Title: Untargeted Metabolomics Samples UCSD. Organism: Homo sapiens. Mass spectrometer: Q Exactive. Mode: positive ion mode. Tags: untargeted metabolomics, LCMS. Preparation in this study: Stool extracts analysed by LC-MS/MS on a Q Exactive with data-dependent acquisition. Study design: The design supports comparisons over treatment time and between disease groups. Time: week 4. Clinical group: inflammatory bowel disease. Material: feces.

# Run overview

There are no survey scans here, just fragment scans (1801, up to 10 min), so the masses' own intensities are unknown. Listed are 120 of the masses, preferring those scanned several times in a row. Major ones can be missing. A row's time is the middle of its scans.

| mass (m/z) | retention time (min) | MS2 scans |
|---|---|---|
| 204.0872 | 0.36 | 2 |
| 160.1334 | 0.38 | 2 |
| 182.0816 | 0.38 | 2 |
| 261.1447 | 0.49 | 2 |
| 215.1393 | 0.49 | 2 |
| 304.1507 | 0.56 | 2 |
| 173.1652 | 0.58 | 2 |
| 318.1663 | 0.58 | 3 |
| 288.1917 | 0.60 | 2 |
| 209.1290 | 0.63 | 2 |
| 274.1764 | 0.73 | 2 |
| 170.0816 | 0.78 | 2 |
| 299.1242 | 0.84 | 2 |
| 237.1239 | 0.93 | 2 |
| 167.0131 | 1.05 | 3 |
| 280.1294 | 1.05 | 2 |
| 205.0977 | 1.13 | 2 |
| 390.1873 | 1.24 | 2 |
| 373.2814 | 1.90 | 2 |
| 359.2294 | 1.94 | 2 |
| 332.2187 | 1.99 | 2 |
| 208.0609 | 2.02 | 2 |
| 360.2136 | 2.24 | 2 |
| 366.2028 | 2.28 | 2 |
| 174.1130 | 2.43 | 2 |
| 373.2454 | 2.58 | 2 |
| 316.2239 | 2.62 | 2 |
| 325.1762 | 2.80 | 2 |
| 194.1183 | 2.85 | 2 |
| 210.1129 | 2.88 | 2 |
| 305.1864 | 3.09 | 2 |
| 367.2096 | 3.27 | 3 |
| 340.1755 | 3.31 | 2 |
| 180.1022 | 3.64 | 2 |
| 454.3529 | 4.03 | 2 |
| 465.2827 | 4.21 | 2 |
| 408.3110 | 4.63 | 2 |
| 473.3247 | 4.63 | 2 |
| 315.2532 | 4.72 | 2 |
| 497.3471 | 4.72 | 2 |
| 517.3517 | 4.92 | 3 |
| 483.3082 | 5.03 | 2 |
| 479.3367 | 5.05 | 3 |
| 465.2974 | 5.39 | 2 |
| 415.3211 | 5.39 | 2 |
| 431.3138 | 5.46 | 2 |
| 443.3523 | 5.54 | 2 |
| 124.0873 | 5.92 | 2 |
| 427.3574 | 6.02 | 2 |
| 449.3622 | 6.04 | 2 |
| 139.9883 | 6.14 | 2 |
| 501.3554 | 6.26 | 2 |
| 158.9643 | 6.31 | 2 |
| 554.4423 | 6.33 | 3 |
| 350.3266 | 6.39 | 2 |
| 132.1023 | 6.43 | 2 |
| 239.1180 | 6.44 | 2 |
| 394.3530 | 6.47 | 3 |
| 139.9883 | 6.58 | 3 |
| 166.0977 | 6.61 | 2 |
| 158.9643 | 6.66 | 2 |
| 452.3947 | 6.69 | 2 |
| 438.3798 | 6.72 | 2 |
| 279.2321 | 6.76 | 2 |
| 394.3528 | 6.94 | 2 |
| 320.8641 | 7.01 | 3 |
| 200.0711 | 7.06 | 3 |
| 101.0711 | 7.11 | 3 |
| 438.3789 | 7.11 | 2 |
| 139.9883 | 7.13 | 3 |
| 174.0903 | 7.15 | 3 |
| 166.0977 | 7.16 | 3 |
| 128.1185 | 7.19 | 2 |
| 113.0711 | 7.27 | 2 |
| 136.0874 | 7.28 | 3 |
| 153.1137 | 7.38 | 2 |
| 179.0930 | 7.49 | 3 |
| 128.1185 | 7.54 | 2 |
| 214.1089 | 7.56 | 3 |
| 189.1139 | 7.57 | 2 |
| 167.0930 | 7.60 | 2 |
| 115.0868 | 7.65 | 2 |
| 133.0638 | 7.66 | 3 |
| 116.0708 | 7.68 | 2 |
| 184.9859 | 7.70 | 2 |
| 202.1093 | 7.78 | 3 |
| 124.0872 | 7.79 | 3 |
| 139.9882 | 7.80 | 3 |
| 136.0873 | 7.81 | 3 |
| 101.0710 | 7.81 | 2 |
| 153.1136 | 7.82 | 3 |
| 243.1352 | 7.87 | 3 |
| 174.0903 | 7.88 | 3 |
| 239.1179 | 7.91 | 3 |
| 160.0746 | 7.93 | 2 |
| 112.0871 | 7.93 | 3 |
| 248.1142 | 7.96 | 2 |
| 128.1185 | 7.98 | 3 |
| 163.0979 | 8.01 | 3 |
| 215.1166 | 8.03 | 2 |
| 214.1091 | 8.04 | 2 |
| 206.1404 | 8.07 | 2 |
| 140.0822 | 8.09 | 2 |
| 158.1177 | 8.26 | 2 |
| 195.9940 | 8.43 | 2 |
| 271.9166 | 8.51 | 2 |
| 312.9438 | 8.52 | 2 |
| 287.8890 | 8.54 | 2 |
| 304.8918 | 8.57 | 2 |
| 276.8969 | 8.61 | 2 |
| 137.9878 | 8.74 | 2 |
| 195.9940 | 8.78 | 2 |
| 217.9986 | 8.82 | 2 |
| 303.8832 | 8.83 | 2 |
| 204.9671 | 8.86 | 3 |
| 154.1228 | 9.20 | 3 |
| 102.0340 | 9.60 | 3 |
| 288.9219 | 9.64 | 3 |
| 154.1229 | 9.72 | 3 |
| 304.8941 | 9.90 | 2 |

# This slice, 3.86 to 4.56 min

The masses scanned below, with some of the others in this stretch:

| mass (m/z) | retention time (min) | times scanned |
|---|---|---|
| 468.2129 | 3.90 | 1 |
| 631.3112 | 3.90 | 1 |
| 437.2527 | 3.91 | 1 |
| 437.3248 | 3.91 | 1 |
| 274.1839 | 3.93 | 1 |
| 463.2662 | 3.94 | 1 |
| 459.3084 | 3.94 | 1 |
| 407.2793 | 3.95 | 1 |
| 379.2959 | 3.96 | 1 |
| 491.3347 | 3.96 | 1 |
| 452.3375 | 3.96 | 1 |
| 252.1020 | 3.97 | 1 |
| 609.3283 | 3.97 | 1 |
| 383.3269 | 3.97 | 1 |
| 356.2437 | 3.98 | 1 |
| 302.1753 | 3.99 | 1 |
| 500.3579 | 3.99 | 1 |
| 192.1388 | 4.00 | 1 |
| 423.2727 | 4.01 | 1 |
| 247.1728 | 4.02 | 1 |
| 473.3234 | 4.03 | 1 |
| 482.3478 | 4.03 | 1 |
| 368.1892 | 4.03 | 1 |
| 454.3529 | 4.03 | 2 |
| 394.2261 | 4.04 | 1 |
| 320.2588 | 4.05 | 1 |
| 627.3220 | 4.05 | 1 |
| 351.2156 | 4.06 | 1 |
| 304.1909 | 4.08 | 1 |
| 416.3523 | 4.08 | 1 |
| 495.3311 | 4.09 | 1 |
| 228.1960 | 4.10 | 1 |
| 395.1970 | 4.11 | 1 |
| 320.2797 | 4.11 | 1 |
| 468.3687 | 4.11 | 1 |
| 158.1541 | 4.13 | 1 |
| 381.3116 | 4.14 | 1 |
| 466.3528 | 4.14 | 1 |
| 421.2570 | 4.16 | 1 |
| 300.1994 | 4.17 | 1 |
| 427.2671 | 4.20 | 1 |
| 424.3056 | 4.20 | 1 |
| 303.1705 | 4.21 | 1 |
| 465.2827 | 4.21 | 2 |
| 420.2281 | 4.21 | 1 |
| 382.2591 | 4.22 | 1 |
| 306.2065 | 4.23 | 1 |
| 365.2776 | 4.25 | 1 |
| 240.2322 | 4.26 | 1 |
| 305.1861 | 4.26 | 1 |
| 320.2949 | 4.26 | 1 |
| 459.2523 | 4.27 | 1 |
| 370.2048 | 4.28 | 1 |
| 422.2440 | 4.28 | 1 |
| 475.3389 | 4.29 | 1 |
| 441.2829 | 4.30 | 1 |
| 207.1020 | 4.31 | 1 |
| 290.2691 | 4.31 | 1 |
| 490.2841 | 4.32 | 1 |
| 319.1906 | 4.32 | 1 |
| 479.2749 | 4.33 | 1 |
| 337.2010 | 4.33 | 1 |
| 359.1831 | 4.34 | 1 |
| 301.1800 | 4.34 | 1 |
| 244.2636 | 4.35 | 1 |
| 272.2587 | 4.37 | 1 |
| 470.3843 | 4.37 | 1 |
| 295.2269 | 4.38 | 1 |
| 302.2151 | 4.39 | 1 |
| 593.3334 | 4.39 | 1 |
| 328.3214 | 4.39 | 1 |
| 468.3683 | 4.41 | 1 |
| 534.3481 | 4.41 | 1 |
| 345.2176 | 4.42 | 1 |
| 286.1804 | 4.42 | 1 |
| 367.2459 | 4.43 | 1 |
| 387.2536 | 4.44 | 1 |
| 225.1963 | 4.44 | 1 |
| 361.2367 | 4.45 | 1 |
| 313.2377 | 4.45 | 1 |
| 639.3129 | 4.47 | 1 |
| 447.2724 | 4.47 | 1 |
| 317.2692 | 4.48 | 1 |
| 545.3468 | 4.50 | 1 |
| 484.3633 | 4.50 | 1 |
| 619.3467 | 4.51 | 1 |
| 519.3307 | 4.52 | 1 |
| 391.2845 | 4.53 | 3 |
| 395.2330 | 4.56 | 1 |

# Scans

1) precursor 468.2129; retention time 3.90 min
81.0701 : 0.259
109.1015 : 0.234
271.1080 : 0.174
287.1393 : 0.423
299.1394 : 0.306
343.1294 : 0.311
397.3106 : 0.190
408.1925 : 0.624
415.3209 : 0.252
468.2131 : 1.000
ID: Ion C25H30N3O6+, likely [M+H]+ of C25H29N3O6; structure open. Likely class: Tetrapyrroles and derivatives.

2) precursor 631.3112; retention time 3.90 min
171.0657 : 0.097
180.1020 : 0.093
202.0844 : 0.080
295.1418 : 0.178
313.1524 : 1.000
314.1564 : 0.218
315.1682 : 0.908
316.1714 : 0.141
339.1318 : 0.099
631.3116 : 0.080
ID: Tentative composition C33H44N4NaO7+.

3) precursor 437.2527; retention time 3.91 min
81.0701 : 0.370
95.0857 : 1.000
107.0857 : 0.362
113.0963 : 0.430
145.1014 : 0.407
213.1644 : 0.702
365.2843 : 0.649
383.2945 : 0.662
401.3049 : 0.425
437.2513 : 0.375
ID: By mass alone: 145.1014 C11H13+, 113.0963 C7H13O+, 107.0857 C8H11+, 95.0857 C7H11+, 81.0701 C6H9+. No confident formula. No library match.

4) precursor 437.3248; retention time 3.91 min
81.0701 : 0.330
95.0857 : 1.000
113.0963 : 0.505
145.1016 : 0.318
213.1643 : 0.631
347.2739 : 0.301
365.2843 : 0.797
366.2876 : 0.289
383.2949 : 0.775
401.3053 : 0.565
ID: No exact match. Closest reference: 5beta-Bufol, CC(CCCC(C)(O)CO)C1CCC2C3C(O)CC4CC(O)CCC4(C)C3CC(O)C12C ([M+H]+ 453.3575), shifted by -16.0313 (-CH4). Likely C26H44O5, observed as [M+H]+. The link is tentative.

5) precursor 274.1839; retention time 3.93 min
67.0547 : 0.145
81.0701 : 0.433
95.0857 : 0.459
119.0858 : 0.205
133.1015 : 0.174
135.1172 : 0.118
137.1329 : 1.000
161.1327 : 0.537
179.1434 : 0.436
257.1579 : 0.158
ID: Composition C14H28NO2S+; not identified further.

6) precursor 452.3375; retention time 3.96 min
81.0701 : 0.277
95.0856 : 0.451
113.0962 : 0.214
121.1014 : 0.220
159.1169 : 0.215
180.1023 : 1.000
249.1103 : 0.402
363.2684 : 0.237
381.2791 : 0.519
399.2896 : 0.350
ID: Composition C26H46NO5+; not identified further.

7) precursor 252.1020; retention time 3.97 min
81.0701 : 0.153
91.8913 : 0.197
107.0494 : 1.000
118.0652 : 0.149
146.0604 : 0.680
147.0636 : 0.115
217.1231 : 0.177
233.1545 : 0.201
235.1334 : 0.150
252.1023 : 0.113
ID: By mass alone: 118.0652 C8H8N+, 107.0494 C7H7O+, 81.0701 C6H9+. Candidate ion formulas, none certain: C16H14NO2+, score 0.47. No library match.

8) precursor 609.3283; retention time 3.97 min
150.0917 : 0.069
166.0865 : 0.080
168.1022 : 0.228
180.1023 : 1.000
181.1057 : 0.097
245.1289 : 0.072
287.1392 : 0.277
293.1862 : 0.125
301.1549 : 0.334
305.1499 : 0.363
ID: Composition C33H45N4O7+; not identified further.

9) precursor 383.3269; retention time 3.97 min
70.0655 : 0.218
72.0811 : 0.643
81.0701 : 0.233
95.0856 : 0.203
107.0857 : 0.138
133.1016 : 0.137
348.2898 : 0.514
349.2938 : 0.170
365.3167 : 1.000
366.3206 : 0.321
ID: Ion C22H43N2O3+, likely [M+H]+ of C22H42N2O3; structure open.

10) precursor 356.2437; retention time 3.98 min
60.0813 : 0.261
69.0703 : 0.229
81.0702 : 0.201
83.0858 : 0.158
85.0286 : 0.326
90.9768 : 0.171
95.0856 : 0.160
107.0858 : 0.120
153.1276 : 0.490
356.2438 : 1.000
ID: Level 3: CAR 12:2;O | C19H33NO5 | [M+H]+.

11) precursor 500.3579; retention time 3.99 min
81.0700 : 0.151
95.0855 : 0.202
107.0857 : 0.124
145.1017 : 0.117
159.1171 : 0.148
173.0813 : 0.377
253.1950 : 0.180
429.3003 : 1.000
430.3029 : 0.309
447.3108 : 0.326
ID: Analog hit: trihydroxycholestanoic acid | CC(CCCC(C)C1CCC2C3C(O)CC4CC(O)CCC4(C)C3CC(O)C12C)C(=O)O | [M+NH4]+ | delta +31.9898 | +O2. Likely C27H46O7, observed as [M+NH4]+. Treat the relationship as a lead only.

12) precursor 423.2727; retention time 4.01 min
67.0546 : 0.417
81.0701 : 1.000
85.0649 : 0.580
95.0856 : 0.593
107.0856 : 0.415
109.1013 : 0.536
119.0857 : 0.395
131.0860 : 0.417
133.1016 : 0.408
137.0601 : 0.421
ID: Tentative composition C24H39O6+. Another ion of the same compound would help confirm this.

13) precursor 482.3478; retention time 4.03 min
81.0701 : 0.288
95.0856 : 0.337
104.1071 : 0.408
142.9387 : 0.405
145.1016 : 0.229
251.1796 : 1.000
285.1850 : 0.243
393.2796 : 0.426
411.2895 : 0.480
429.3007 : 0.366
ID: Composition C27H48NO6+; not identified further.

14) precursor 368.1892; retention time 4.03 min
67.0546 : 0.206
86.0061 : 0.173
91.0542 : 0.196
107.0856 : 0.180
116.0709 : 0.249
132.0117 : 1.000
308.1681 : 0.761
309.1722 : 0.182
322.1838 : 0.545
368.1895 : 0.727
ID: Ion C19H30NO4S+, likely [M+H]+ of C19H29NO4S; structure open.

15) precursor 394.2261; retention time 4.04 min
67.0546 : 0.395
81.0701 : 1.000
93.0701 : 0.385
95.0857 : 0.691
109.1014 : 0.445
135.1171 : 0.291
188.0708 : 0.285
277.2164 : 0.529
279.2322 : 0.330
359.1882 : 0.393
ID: Composition C18H36NO6S+; not identified further.

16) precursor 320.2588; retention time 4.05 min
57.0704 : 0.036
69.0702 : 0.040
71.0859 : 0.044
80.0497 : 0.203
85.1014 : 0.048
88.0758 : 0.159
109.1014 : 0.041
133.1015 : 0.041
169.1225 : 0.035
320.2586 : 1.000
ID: Composition C20H34NO2+; not identified further.

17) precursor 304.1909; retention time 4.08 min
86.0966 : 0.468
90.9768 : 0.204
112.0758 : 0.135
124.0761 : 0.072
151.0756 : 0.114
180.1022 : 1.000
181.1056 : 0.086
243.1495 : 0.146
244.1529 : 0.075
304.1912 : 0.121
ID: Composition C18H26NO3+; not identified further.

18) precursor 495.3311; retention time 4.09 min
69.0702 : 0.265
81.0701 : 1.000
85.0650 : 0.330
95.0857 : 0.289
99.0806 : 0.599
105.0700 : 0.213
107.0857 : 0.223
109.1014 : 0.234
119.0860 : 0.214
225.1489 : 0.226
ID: Composition C28H47O7+; not identified further.
Candidates for C28H46O7 [M+H]+, with the chance of each:
  Pladienolide A, CCC(O)C(C)C1OC1CC(C)C=CC=C(C)C1OC(=O)CC(O)CCC(C)(O)C(O)C=CC1C (10%)
  CCC(O)C(C)C1OC1CC(C)C=CC=CC1OC(=O)C(C)C(O)CCC(C)(O)C(O)C=CC1C (7%)
  CCC(O)C(C)C1OC1CC(C)(O)C=CC=C(C)C1OC(=O)CC(O)CCC(C)(O)CC=CC1C (4%)
  CCC(O)C(C)C1OC1CC(C)C=CC=C(C)C1OC(=O)CC(O)CCC(C)(O)CCC(=O)C1C (3%)
  other (76%)

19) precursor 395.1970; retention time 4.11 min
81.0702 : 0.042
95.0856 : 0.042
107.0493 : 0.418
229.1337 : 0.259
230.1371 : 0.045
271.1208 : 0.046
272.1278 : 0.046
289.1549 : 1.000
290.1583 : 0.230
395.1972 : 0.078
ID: Ion C23H27N2O4+, likely [M+H]+ of C23H26N2O4; structure open.

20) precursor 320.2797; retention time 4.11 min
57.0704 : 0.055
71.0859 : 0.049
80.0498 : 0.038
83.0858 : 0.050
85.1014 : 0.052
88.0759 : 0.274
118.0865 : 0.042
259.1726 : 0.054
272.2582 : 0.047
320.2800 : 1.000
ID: Tentative composition C17H38NO4+.

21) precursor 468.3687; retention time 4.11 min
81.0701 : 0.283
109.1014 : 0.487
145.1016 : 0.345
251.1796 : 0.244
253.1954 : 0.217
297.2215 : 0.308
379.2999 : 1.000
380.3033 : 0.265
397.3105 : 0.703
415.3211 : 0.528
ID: Ion C27H50NO5+, likely [M+NH4]+ of C27H46O5; structure open.

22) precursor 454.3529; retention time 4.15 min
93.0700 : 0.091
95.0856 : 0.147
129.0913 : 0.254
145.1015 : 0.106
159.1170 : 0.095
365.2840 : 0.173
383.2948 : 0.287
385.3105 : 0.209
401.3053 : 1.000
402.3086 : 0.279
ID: Ion C26H48NO5+, likely [M+NH4]+ of C26H44O5; structure open.

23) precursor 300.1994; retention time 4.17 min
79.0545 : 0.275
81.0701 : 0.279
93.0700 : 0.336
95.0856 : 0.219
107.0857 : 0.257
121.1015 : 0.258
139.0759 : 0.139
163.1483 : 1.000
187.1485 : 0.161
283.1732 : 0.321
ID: Composition C16H30NO2S+; not identified further.

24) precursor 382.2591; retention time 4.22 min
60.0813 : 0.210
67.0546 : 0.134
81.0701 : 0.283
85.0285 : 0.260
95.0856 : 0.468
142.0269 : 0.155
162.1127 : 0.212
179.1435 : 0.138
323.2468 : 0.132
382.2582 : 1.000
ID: Lipid: CAR 14:3;O (C21H35NO5, [M+H]+). The places of the oxygens and of any double bond are not determined.

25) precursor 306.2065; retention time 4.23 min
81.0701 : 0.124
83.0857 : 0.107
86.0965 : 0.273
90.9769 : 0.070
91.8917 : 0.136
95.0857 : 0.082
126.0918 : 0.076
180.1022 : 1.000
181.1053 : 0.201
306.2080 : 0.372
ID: Tentative composition C18H28NO3+.
Candidates for C18H27NO3 [M+H]+, with the chance of each:
  2-[methyl(octanoyl)amino]-3-phenylpropanoic acid, CCCCCCCC(=O)N(C)C(Cc1ccccc1)C(=O)O (6%)
  Phe-C9:0, CCCCCCCCC(=O)NC(Cc1ccccc1)C(=O)O (4%)
  other (90%)

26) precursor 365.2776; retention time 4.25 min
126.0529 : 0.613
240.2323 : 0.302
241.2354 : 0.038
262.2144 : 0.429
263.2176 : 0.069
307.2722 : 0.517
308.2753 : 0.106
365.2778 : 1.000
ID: Lauramidopropyl betaine, CCCCCCCCCCCC(=O)NCCC[N+](C)(C)CC(=O)[O-] or a close isomer (C19H38N2O3, [M+Na]+).

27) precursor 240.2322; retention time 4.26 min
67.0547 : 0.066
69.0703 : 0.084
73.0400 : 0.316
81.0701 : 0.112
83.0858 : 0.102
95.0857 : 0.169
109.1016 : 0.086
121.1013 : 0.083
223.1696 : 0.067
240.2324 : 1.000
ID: Tentative composition C15H30NO+.

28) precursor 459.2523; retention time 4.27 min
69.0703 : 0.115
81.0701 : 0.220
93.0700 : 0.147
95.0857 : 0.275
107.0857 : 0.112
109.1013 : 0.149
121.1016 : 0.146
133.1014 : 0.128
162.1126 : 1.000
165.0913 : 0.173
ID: By mass alone: 162.1126 C7H16NO3+, 109.1013 C8H13+, 95.0857 C7H11+, 93.0700 C7H9+, 81.0701 C6H9+. Candidate ion formulas, none certain: C22H39N2O6S+, score 0.56. Top candidate: [M+H]+ of C22H38N2O6S. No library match.

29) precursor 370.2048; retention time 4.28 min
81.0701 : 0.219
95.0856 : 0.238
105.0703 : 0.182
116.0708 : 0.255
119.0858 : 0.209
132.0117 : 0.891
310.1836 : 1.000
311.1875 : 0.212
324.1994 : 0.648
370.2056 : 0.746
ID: Ion C19H32NO4S+, likely [M+H]+ of C19H31NO4S; structure open.

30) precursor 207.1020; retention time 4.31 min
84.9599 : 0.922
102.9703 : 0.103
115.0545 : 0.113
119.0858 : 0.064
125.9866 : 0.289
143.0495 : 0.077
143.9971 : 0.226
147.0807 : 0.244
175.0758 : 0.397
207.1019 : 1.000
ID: Likely calcium adduct ion: CaC6H19N2O3+. This scan alone may not settle the call.

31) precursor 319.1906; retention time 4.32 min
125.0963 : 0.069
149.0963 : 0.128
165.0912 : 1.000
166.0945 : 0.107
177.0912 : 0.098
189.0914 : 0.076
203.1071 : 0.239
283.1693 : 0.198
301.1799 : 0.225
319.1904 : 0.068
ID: Composition C19H27O4+; not identified further.

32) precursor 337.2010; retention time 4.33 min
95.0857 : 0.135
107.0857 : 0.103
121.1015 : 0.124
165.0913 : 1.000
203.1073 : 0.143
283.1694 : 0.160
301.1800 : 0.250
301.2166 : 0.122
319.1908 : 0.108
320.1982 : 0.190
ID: Composition C19H29O5+; not identified further.

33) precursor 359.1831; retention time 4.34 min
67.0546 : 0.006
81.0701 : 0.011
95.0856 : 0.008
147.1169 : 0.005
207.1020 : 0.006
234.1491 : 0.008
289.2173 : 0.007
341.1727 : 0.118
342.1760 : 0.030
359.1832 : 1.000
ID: Ion C19H28NaO5+, likely [M+Na]+ of C19H28O5; structure open.

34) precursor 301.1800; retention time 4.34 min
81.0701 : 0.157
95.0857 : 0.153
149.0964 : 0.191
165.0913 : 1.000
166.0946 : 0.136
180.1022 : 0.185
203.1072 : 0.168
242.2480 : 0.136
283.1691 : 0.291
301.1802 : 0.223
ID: Composition C19H25O3+; not identified further.

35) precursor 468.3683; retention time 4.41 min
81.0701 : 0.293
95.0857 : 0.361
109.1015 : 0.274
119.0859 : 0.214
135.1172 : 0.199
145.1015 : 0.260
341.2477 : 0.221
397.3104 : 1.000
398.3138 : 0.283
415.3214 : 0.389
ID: Ion C27H50NO5+, likely [M+NH4]+ of C27H46O5; structure open.
Candidates for C27H46O5 [M+NH4]+, with the chance of each:
  CCC1C(O)C2C(CC(O)C3(C)C(C(C)CC(C)C(=O)O)CCC23)C2(C)CCC(O)CC12 (8%)
  CCCC1C(O)C2C(CC(O)C3(C)C(C(C)CCC(=O)O)CCC23)C2(C)CCC(O)CC12 (4%)
  CCC1C(O)C2C3CCC(C(C)CCCC(=O)O)C3(C)CC(O)C2C2(C)CCC(O)CC12 (3%)
  other (85%)

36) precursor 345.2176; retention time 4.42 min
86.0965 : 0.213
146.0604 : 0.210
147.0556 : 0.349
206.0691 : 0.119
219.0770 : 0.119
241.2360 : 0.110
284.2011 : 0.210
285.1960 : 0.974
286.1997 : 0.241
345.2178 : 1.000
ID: Ion C20H29N2O3+, likely [M+H]+ of C20H28N2O3; structure open.

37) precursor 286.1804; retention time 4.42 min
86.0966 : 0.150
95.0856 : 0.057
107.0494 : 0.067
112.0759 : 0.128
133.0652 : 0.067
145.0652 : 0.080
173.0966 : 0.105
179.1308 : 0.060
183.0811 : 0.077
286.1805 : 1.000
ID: Ion C18H24NO2+, likely [M+H]+ of C18H23NO2; structure open.
Candidates for C18H23NO2 [M+H]+, with the chance of each:
  O=C(C=CC=CCCc1ccc(O)cc1)N1CCCCC1 (in silico) (7%)
  O=C(C=CC=CCCc1cccc(O)c1)N1CCCCC1 (in silico) (5%)
  other (88%)

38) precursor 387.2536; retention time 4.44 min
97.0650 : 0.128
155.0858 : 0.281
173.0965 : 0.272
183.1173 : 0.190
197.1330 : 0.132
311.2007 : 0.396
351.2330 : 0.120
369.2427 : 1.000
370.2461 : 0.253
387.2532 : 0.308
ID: Composition C24H35O4+; not identified further.
Candidates, with the chance of each:
  12alpha-hydroxy-3-oxochola-4,6-dien-24-oate, CC(CCC(=O)O)C1CCC2C3C=CC4=CC(=O)CCC4(C)C3CC(O)C12C as [M+H]+ (30%)
  7alpha,12alpha-dihydroxy-3-oxochol-4-en-24-oate, CC(CCC(=O)O)C1CCC2C3C(O)CC4=CC(=O)CCC4(C)C3CC(O)C12C as [M+H-H2O]+ (5%)
  other (65%)

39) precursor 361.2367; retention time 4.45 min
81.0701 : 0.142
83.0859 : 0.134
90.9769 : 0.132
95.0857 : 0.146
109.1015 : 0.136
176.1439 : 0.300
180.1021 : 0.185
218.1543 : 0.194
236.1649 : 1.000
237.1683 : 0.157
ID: Composition C22H33O4+; not identified further. This scan alone may not settle the call. Some main peaks are unassigned, so the spectrum may be mixed.

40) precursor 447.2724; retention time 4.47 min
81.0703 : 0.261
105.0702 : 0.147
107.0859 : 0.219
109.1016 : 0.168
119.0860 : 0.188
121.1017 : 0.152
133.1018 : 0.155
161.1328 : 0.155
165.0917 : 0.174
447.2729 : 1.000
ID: Tentative composition C24H40NaO6+.

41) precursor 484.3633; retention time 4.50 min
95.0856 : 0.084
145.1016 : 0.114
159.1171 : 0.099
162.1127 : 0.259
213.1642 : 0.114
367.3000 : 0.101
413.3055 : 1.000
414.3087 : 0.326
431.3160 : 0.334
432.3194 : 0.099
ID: Composition C27H50NO6+; not identified further.

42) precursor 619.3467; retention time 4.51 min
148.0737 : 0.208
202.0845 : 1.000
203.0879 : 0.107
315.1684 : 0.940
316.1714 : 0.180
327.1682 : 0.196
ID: Likely Stercobilinogen, CCC1C(=O)NC(Cc2[nH]c(Cc3[nH]c(CC4NC(=O)C(C)C4CC)c(C)c3CCC(=O)O)c(CCC(=O)O)c2C)C1C (C33H48N4O6, [M+Na]+).
Candidates for C33H48N4O6 [M+Na]+, with the chance of each:
  Stercobilinogen, CCC1C(=O)NC(Cc2[nH]c(Cc3[nH]c(CC4NC(=O)C(C)C4CC)c(C)c3CCC(=O)O)c(CCC(=O)O)c2C)C1C (77%)
  other (23%)

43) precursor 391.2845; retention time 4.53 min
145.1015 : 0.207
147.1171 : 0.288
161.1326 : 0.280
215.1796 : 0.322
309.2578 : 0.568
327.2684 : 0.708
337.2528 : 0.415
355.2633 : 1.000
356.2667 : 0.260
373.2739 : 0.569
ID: Level 2: 12-Ketolithocholic acid | C24H38O4 | [M+H]+ | C1C(=O)C2(C)C(C(C)CCC(=O)O)CCC2C2CCC3CC(O)CCC3(C)C12

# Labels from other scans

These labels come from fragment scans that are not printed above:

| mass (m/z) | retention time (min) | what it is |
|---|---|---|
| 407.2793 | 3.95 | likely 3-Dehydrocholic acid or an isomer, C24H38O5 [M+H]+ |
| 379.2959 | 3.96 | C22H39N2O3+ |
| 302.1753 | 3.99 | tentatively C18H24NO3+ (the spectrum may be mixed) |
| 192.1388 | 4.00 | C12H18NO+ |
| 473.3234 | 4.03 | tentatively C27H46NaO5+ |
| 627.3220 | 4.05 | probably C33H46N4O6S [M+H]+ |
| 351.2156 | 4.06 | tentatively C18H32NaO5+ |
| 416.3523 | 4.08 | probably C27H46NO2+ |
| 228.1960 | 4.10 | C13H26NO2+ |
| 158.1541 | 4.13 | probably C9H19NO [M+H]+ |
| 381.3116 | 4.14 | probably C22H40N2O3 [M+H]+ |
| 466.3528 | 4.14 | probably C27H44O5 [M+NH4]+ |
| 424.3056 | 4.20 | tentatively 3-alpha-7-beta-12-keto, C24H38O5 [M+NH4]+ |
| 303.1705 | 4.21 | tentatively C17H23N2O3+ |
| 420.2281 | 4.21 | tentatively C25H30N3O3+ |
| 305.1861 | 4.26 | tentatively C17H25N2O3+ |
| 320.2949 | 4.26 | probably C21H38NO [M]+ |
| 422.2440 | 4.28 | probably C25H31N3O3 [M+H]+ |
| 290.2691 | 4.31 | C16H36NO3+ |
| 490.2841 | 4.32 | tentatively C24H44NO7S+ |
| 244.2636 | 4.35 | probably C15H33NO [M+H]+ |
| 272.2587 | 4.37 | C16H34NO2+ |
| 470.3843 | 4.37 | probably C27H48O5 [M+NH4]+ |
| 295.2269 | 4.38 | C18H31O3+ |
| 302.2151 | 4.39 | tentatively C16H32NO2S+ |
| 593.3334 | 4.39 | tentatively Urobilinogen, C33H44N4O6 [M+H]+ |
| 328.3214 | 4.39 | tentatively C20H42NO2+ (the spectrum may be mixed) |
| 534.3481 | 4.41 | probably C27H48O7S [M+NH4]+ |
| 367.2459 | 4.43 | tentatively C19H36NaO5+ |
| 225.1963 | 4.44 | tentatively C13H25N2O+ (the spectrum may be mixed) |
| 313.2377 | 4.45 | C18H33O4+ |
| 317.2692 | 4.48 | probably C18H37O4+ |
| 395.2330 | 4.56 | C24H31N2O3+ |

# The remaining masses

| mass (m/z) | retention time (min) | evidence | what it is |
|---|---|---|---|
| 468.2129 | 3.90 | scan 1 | probably C25H29N3O6 [M+H]+ |
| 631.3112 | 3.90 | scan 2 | tentatively C33H44N4NaO7+ |
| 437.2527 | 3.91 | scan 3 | no label |
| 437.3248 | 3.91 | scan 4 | probably C26H44O5 [M+H]+ |
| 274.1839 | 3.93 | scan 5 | C14H28NO2S+ |
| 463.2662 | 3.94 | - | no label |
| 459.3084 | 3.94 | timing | probably [M+Na]+ of the molecule that gives 437.3248 (C26H44O5) |
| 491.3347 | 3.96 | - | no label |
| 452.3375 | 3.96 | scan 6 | C26H46NO5+ |
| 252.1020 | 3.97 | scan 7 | no label |
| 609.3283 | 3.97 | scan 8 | C33H45N4O7+ |
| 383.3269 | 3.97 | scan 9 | probably C22H42N2O3 [M+H]+ |
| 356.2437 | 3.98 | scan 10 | CAR 12:2;O, C19H33NO5 [M+H]+ |
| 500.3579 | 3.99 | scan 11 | probably C27H46O7 [M+NH4]+ |
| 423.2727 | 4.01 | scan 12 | tentatively C24H39O6+ |
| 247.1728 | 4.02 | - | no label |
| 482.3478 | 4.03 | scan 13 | C27H48NO6+ |
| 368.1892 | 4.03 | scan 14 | probably C19H29NO4S [M+H]+ |
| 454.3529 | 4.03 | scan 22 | probably C26H44O5 [M+NH4]+ |
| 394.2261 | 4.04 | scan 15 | C18H36NO6S+ |
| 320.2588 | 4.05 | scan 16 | C20H34NO2+ |
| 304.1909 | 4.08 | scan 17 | C18H26NO3+ |
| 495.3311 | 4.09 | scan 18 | C28H47O7+ |
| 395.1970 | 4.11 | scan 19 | probably C23H26N2O4 [M+H]+ |
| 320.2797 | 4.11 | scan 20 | tentatively C17H38NO4+ |
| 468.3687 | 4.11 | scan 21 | probably C27H46O5 [M+NH4]+ |
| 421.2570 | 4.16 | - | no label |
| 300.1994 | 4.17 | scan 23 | C16H30NO2S+ |
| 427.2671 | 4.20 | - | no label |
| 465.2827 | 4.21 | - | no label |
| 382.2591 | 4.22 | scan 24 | CAR 14:3;O, C21H35NO5 [M+H]+ |
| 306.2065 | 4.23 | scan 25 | tentatively C18H28NO3+ |
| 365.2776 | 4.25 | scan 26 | Lauramidopropyl betaine or an isomer, C19H38N2O3 [M+Na]+, usually a lab contaminant |
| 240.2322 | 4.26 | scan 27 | tentatively C15H30NO+ |
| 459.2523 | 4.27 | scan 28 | no label |
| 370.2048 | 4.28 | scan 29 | probably C19H31NO4S [M+H]+ |
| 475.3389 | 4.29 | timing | probably [M+Na]+ of the molecule that gives 470.3843 (C27H48O5) |
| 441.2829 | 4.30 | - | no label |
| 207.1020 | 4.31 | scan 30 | probably a calcium adduct ion |
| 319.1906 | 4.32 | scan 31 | C19H27O4+ |
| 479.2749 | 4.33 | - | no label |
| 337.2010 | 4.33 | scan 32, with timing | probably [M+H]+ of the molecule that gives 359.1831 (C19H28O5) |
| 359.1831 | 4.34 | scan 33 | probably C19H28O5 [M+Na]+ |
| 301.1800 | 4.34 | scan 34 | C19H25O3+ |
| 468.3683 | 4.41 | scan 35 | probably C27H46O5 [M+NH4]+ |
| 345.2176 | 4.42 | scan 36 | probably C20H28N2O3 [M+H]+ |
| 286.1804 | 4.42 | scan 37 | probably C18H23NO2 [M+H]+ |
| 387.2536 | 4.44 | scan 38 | C24H35O4+ |
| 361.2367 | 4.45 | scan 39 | probably C22H33O4+ (the spectrum may be mixed) |
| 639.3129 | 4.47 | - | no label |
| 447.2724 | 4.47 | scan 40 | tentatively C24H40NaO6+ |
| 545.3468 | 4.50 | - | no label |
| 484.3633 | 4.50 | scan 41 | C27H50NO6+ |
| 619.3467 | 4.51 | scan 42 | likely Stercobilinogen, C33H48N4O6 [M+Na]+ |
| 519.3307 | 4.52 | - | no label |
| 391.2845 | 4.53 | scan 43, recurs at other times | putatively 12-Ketolithocholic acid, C24H38O4 [M+H]+ (perhaps background, or a peak's tail) |

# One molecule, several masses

- At 3.91 min, 2 masses probably come from one molecule, C26H44O5: 437.3248 [M+H]+ and 459.3084 [M+Na]+.
- At 4.34 min, 2 masses probably come from one molecule, C19H28O5: 359.1831 [M+Na]+ and 337.2010 [M+H]+.
- At 4.37 min, 2 masses probably come from one molecule, C27H48O5: 470.3843 [M+NH4]+ and 475.3389 [M+Na]+.